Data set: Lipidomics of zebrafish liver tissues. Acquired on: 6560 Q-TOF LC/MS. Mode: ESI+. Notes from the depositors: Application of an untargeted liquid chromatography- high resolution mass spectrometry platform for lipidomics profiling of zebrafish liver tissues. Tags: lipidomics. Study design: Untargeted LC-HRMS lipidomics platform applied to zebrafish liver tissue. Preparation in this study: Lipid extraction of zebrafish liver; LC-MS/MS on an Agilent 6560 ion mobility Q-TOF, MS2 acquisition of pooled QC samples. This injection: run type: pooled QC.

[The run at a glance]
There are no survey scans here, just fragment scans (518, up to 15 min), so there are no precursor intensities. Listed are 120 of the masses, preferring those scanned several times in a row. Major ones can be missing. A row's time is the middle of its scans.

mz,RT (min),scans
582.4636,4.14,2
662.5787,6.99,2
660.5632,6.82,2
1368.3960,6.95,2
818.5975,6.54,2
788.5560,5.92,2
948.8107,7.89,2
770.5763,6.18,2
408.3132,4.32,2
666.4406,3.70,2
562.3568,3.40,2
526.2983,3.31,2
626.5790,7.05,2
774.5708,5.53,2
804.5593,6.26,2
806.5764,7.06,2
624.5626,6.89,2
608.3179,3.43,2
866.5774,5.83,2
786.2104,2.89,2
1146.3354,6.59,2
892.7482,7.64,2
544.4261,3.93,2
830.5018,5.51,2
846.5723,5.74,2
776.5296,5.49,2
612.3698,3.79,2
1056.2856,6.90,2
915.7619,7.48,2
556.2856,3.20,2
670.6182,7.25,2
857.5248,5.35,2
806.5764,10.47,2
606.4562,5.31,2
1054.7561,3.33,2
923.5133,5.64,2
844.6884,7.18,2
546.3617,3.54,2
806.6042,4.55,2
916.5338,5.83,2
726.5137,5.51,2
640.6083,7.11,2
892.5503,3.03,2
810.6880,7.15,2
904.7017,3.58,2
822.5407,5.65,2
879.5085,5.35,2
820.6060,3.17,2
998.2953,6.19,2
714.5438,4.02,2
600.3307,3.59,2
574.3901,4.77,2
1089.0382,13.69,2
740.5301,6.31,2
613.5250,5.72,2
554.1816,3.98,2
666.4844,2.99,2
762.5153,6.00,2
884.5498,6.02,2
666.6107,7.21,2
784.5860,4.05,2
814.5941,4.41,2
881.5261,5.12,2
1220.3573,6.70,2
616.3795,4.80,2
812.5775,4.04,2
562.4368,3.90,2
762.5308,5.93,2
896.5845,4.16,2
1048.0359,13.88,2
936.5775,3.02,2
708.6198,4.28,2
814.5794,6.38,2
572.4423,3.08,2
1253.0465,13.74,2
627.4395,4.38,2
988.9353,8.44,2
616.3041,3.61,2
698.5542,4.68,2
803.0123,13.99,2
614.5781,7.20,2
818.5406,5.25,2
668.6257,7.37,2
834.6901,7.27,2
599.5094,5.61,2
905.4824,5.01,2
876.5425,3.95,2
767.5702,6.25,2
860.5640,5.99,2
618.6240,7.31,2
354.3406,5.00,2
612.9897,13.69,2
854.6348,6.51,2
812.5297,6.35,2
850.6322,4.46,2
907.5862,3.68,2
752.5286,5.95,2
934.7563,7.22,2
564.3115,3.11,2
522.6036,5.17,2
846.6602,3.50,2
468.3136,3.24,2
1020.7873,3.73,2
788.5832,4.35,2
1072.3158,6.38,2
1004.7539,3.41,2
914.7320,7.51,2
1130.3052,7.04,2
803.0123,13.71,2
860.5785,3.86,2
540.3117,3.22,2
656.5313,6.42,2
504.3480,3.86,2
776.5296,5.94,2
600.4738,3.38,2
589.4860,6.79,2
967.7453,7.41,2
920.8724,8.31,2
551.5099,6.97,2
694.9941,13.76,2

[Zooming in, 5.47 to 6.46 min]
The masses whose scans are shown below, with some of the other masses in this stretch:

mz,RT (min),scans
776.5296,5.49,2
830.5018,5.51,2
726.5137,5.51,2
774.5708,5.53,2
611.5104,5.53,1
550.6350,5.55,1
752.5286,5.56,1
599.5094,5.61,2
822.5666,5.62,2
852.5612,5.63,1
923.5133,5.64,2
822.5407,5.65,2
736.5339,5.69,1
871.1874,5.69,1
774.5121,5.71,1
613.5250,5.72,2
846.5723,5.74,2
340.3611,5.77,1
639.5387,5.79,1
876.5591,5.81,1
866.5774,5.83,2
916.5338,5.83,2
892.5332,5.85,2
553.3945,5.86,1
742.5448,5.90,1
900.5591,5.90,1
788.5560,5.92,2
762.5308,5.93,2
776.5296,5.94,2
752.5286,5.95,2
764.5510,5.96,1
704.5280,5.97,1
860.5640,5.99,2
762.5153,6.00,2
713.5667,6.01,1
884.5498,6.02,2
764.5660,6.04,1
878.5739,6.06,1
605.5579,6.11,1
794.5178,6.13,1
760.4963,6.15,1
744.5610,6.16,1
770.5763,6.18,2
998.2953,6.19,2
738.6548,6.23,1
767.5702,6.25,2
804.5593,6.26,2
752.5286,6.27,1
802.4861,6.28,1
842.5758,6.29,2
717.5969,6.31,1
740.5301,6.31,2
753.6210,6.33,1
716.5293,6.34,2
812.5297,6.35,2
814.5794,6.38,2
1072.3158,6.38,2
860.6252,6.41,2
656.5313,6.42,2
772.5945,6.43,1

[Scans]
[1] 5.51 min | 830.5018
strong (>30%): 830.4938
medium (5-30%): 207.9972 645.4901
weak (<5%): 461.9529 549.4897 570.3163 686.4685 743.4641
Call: Ion C44H74NNaO10P+, likely [M+Na]+ of C44H74NO10P; structure open. Confidence 0.73.
Peak formulas, by exact mass: 207.9972 C3H8NNaO6P+ | 830.4938 C44H74NNaO10P+ precursor

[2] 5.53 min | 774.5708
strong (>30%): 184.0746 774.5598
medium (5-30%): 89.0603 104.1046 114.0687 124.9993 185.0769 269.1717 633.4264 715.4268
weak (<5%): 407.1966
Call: Ion C42H81NO9P+, likely [M+H]+ of C42H80NO9P; structure open. This scan alone may not settle the call. Confidence 0.82.
Peak formulas, by exact mass: 124.9993 C2H6O4P+ | 774.5598 C42H81NO9P+ precursor

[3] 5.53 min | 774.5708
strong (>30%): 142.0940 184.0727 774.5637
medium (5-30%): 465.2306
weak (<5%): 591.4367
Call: Likely the lipid PC 34:2;O (C42H80NO9P, [M+H]+). Confidence 0.81.
Peak formulas, by exact mass: 184.0727 C5H15NO4P+ | 591.4367 C32H64O7P+ | 774.5637 C42H81NO9P+ precursor

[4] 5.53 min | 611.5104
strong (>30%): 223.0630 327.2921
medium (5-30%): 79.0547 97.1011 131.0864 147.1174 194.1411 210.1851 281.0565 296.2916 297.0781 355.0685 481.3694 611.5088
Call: Ion formula probably C40H67O4+. This scan alone may not settle the call.

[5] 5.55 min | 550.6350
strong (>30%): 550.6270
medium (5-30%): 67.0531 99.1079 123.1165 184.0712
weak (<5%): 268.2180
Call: Ion formula probably C38H80N+.

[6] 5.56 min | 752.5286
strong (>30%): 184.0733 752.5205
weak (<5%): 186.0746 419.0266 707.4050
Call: Ion C42H75NO8P+, likely [M+H]+ of C42H74NO8P; structure open. Confidence 0.88.
Peak formulas, by exact mass: 184.0733 C5H15NO4P+ | 752.5205 C42H75NO8P+ precursor

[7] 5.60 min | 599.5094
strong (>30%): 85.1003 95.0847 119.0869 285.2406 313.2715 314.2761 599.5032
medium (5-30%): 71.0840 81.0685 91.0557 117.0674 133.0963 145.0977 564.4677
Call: Ion formula probably C39H67O4+.

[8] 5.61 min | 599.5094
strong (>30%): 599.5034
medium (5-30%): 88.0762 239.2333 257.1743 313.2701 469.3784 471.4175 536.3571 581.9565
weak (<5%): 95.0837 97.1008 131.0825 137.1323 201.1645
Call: Ion formula probably C39H67O4+. This scan alone may not settle the call.

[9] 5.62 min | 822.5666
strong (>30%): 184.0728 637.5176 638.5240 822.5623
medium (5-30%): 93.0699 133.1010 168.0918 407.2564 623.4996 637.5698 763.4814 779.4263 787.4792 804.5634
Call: Likely the lipid PC 36:3;O (C44H82NO9P, [M+Na]+). This ion alone may not settle the call. Confidence 0.73.
Peak formulas, by exact mass: 93.0699 C7H9+ | 133.1010 C10H13+ | 822.5623 C44H82NNaO9P+ precursor

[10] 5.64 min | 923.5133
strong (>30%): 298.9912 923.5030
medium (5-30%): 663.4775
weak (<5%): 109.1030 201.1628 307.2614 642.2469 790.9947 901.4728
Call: Tentatively the lipid PI 38:5 (C47H81O13P, [M+K]+). Confidence 0.61.
Peak formulas, by exact mass: 298.9912 C6H13KO9P+ | 307.2614 C20H35O2+ | 923.5030 C47H81KO13P+ precursor

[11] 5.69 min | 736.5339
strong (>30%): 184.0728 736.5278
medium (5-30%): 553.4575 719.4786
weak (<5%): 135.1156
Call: Likely the lipid PC O-34:6 (C42H74NO7P, [M+H]+). Confidence 0.81.
Peak formulas, by exact mass: 184.0728 C5H15NO4P+ | 736.5278 C42H75NO7P+ precursor

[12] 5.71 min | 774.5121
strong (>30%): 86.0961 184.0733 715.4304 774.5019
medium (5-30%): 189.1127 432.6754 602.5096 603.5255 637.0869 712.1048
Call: Likely the lipid PC 36:7;O (C44H74NO9P, [M+H-H2O]+). Confidence 0.72.
Peak formulas, by exact mass: 86.0961 C5H12N+ | 184.0733 C5H15NO4P+ | 189.1127 C9H17O4+ | 715.4304 C41H64O8P+ loss of C3H9N | 774.5019 C44H73NO8P+ precursor

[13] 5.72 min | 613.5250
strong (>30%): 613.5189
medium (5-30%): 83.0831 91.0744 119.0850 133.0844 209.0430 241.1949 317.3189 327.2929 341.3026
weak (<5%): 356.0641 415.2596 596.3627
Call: Ion formula probably C40H69O4+.

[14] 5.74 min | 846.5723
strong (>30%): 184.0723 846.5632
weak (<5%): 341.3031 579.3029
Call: Ion C48H81NO9P+, likely [M+H]+ of C48H80NO9P; structure open. Confidence 0.81.
Peak formulas, by exact mass: 184.0723 C5H15NO4P+ | 341.3031 C21H41O3+ | 846.5632 C48H81NO9P+ precursor

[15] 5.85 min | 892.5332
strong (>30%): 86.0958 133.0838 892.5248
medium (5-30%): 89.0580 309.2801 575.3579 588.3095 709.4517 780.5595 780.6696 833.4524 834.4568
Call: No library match. No confident formula. Neutral losses: C3H9N to 833.4524. By mass alone: 86.0958 C5H12N+. Often a marker: 86.0958 (leucine or isoleucine immonium); isomers are possible.

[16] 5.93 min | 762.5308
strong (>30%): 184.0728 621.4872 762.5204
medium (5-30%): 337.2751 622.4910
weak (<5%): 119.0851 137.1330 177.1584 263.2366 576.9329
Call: Ion C40H77NO10P+, likely [M+H]+ of C40H76NO10P; structure open. Confidence 0.85. Likely class: Glycerophospholipids.
Peak formulas, by exact mass: 137.1330 C10H17+ | 184.0728 C5H15NO4P+ | 337.2751 C21H37O3+ | 762.5204 C40H77NO10P+ precursor

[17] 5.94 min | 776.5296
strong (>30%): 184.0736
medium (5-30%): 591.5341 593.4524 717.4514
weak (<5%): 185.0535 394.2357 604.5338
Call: Likely the lipid PC 36:7 (C44H74NO8P, [M+H]+). This scan alone may not settle the call. Confidence 0.72.
Peak formulas, by exact mass: 184.0736 C5H15NO4P+ | 591.5341 C38H71O4+ | 717.4514 C41H66O8P+ loss of C3H9N

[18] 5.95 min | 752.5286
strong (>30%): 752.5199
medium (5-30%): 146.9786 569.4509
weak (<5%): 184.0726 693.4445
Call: Likely the lipid PC 32:2 (C40H76NO8P, [M+Na]+). Confidence 0.87.
Peak formulas, by exact mass: 693.4445 C37H67NaO8P+ loss of C3H9N | 752.5199 C40H76NNaO8P+ precursor

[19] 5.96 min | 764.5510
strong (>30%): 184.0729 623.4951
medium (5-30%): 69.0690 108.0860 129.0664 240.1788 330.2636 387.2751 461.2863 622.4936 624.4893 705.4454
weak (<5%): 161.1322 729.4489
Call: Likely the lipid PS 34:0 (C40H78NO10P, [M+H]+). Confidence 0.71.
Peak formulas, by exact mass: 69.0690 C5H9+ | 184.0729 C5H15NO4P+ | 330.2636 C18H36NO4+ | 387.2751 C21H39O6+ | 461.2863 C20H46O9P+ | 622.4936 C37H69NO4P+

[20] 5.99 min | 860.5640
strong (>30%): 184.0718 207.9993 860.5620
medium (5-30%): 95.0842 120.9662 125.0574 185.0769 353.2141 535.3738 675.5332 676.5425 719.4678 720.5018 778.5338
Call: Ion formula probably C50H80NNaO7P+. This ion alone may not settle the call. Confidence 0.65.
Peak formulas, by exact mass: 125.0574 C5H10NaO2+ | 184.0718 C10H11NNaO+ | 353.2141 C26H27N+• | 860.5620 C50H80NNaO7P+ precursor

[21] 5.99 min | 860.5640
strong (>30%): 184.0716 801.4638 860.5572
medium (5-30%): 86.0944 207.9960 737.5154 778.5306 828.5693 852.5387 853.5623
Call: Ion formula probably C50H80NNaO7P+. This ion alone may not settle the call.

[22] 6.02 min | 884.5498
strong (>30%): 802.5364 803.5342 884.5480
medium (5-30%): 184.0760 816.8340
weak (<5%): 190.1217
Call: Ion formula probably C50H79NO10P+. Confidence 0.53.
Peak formulas, by exact mass: 184.0760 C12H10NO+ | 190.1217 C12H16NO+ | 802.5364 C46H77NO8P+ loss of C4H2O2 | 884.5480 C50H79NO10P+ precursor

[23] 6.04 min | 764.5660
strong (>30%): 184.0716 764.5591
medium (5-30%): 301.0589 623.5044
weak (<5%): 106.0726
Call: Ion formula probably C44H79NO7P+. Confidence 0.81. Likely class: Glycerophospholipids.
Peak formulas, by exact mass: 764.5591 C44H79NO7P+ precursor

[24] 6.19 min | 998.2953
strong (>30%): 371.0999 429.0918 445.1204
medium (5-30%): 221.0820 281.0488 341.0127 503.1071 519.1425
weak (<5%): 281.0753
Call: Likely siloxane background ion. Confidence 0.95.

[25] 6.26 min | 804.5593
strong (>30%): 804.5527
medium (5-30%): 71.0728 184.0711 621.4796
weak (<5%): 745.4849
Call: Ion formula probably C44H80NNaO8P+. This scan alone may not settle the call. Confidence 0.79.

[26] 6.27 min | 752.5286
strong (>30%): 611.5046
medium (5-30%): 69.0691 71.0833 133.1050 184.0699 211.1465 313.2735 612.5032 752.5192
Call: Ion formula probably C42H75NO8P+. Confidence 0.83.
Peak formulas, by exact mass: 69.0691 C5H9+ | 313.2735 C19H37O3+ | 611.5046 C40H67O4+ | 752.5192 C42H75NO8P+ precursor

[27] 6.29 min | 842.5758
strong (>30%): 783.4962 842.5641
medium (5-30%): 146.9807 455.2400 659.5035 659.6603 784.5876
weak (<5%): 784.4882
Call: Ion C47H82NNaO8P+, likely [M+Na]+ of C47H82NO8P; structure open. Confidence 0.88.
Peak formulas, by exact mass: 146.9807 C2H5NaO4P+ | 783.4962 C44H73NaO8P+ loss of C3H9N | 784.4882 C43H72NNaO8P+ loss of C4H10 | 842.5641 C47H82NNaO8P+ precursor

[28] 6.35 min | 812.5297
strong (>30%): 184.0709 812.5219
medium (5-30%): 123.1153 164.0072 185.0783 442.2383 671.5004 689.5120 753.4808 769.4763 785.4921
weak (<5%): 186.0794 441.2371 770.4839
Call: Ion formula probably C45H76NNaO8P+. Confidence 0.83.
Peak formulas, by exact mass: 164.0072 C2H8NNaO4P+ | 185.0783 C7H14NaO4+ | 769.4763 C43H71NaO8P+ loss of C2H5N | 812.5219 C45H76NNaO8P+ precursor

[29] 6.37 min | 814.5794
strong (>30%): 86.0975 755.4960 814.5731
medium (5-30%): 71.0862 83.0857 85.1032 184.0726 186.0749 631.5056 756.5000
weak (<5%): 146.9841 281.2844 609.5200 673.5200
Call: Likely the lipid PC O-38:6 (C46H82NO7P, [M+Na]+). Confidence 0.75.
Peak formulas, by exact mass: 71.0862 C5H11+ | 83.0857 C6H11+ | 146.9841 C4H4O4P+ | 186.0749 C8H12NO4+ | 281.2844 C19H37O+ | 755.4960 C43H73NaO7P+ loss of C3H9N | 814.5731 C46H82NNaO7P+ precursor

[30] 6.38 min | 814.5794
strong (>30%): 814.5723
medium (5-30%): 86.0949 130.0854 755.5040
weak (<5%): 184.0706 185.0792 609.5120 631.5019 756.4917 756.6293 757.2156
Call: Ion formula probably C46H82NNaO7P+.

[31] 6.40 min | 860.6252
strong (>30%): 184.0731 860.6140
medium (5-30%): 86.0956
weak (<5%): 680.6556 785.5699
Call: Lipid: PC 42:7 (C50H86NO8P, [M+H]+). Only the total of carbons and double bonds is known.
Peak formulas, by exact mass: 86.0956 C5H12N+ | 184.0731 C5H15NO4P+ | 860.6140 C50H87NO8P+ precursor

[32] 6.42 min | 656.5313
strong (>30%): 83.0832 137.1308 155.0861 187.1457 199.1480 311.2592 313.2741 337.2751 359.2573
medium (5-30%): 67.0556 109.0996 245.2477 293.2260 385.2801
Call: Composition C41H70NO5+; not identified further. Confidence 0.97.
Peak formulas, by exact mass: 155.0861 C12H11+ | 199.1480 C15H19+ | 245.2477 C15H33O2+ | 293.2260 C22H29+ | 311.2592 C19H35O3+ | 313.2741 C19H37O3+ | 337.2751 C21H37O3+ | 359.2573 C23H35O3+

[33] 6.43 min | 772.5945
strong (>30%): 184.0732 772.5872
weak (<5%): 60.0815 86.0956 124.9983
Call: Composition C43H83NO8P+; not identified further. Confidence 1.00. Likely class: Glycerophospholipids.
Peak formulas, by exact mass: 86.0956 C5H12N+ | 184.0732 C5H15NO4P+ | 772.5872 C43H83NO8P+ precursor

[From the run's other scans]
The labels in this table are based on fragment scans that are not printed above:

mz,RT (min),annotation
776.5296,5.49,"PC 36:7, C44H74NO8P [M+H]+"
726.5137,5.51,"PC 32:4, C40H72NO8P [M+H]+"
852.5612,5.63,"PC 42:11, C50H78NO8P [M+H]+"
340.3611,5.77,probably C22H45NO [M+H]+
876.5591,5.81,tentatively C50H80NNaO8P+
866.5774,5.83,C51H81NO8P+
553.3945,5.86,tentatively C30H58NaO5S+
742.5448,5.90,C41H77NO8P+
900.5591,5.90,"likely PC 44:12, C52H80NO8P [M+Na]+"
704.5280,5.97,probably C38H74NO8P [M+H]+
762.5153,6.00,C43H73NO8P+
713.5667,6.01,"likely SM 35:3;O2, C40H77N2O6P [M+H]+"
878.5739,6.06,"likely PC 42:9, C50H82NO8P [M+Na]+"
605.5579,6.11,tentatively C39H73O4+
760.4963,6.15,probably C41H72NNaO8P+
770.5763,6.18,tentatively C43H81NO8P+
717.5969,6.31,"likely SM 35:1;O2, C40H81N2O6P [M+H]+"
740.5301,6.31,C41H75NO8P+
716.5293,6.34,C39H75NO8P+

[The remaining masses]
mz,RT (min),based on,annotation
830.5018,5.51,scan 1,probably C44H74NO10P [M+Na]+
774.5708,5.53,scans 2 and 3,"likely PC 34:2;O, C42H80NO9P [M+H]+"
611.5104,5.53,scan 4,tentatively C40H67O4+
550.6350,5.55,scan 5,tentatively C38H80N+
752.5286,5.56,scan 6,probably C42H74NO8P [M+H]+
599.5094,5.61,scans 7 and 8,tentatively C39H67O4+
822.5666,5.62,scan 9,"likely PC 36:3;O, C44H82NO9P [M+Na]+"
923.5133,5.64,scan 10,"tentatively PI 38:5, C47H81O13P [M+K]+"
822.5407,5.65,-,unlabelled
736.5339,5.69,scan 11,"likely PC O-34:6, C42H74NO7P [M+H]+"
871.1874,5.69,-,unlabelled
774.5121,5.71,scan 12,"likely PC 36:7;O, C44H74NO9P [M+H-H2O]+"
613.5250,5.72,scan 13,tentatively C40H69O4+
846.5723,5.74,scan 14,probably C48H80NO9P [M+H]+
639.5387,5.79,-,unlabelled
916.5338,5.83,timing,probably [M+K]+ of the molecule that gives 900.5591 (likely PC 44:12)
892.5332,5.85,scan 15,unlabelled
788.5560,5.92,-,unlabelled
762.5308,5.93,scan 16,probably C40H76NO10P [M+H]+
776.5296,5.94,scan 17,"likely PC 36:7, C44H74NO8P [M+H]+"
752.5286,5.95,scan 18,"likely PC 32:2, C40H76NO8P [M+Na]+"
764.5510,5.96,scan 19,"likely PS 34:0, C40H78NO10P [M+H]+"
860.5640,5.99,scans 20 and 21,tentatively C50H80NNaO7P+
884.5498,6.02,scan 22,tentatively C50H79NO10P+
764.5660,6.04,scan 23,tentatively C44H79NO7P+
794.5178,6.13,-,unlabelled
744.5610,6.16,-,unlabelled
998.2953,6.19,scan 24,probably a siloxane background ion
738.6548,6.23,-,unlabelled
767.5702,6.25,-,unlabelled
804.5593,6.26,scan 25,tentatively C44H80NNaO8P+
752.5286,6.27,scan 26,tentatively C42H75NO8P+
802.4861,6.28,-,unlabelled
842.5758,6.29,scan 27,probably C47H82NO8P [M+Na]+
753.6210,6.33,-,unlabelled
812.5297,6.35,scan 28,tentatively C45H76NNaO8P+
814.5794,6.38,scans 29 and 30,"likely PC O-38:6, C46H82NO7P [M+Na]+"
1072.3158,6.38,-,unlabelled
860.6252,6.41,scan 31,"PC 42:7, C50H86NO8P [M+H]+"
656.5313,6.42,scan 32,C41H70NO5+
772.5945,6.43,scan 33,C43H83NO8P+

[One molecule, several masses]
- At 5.90 min, 2 masses probably come from one molecule, likely PC 44:12 (C52H80NO8P): 900.5591 [M+Na]+ and 916.5338 [M+K]+.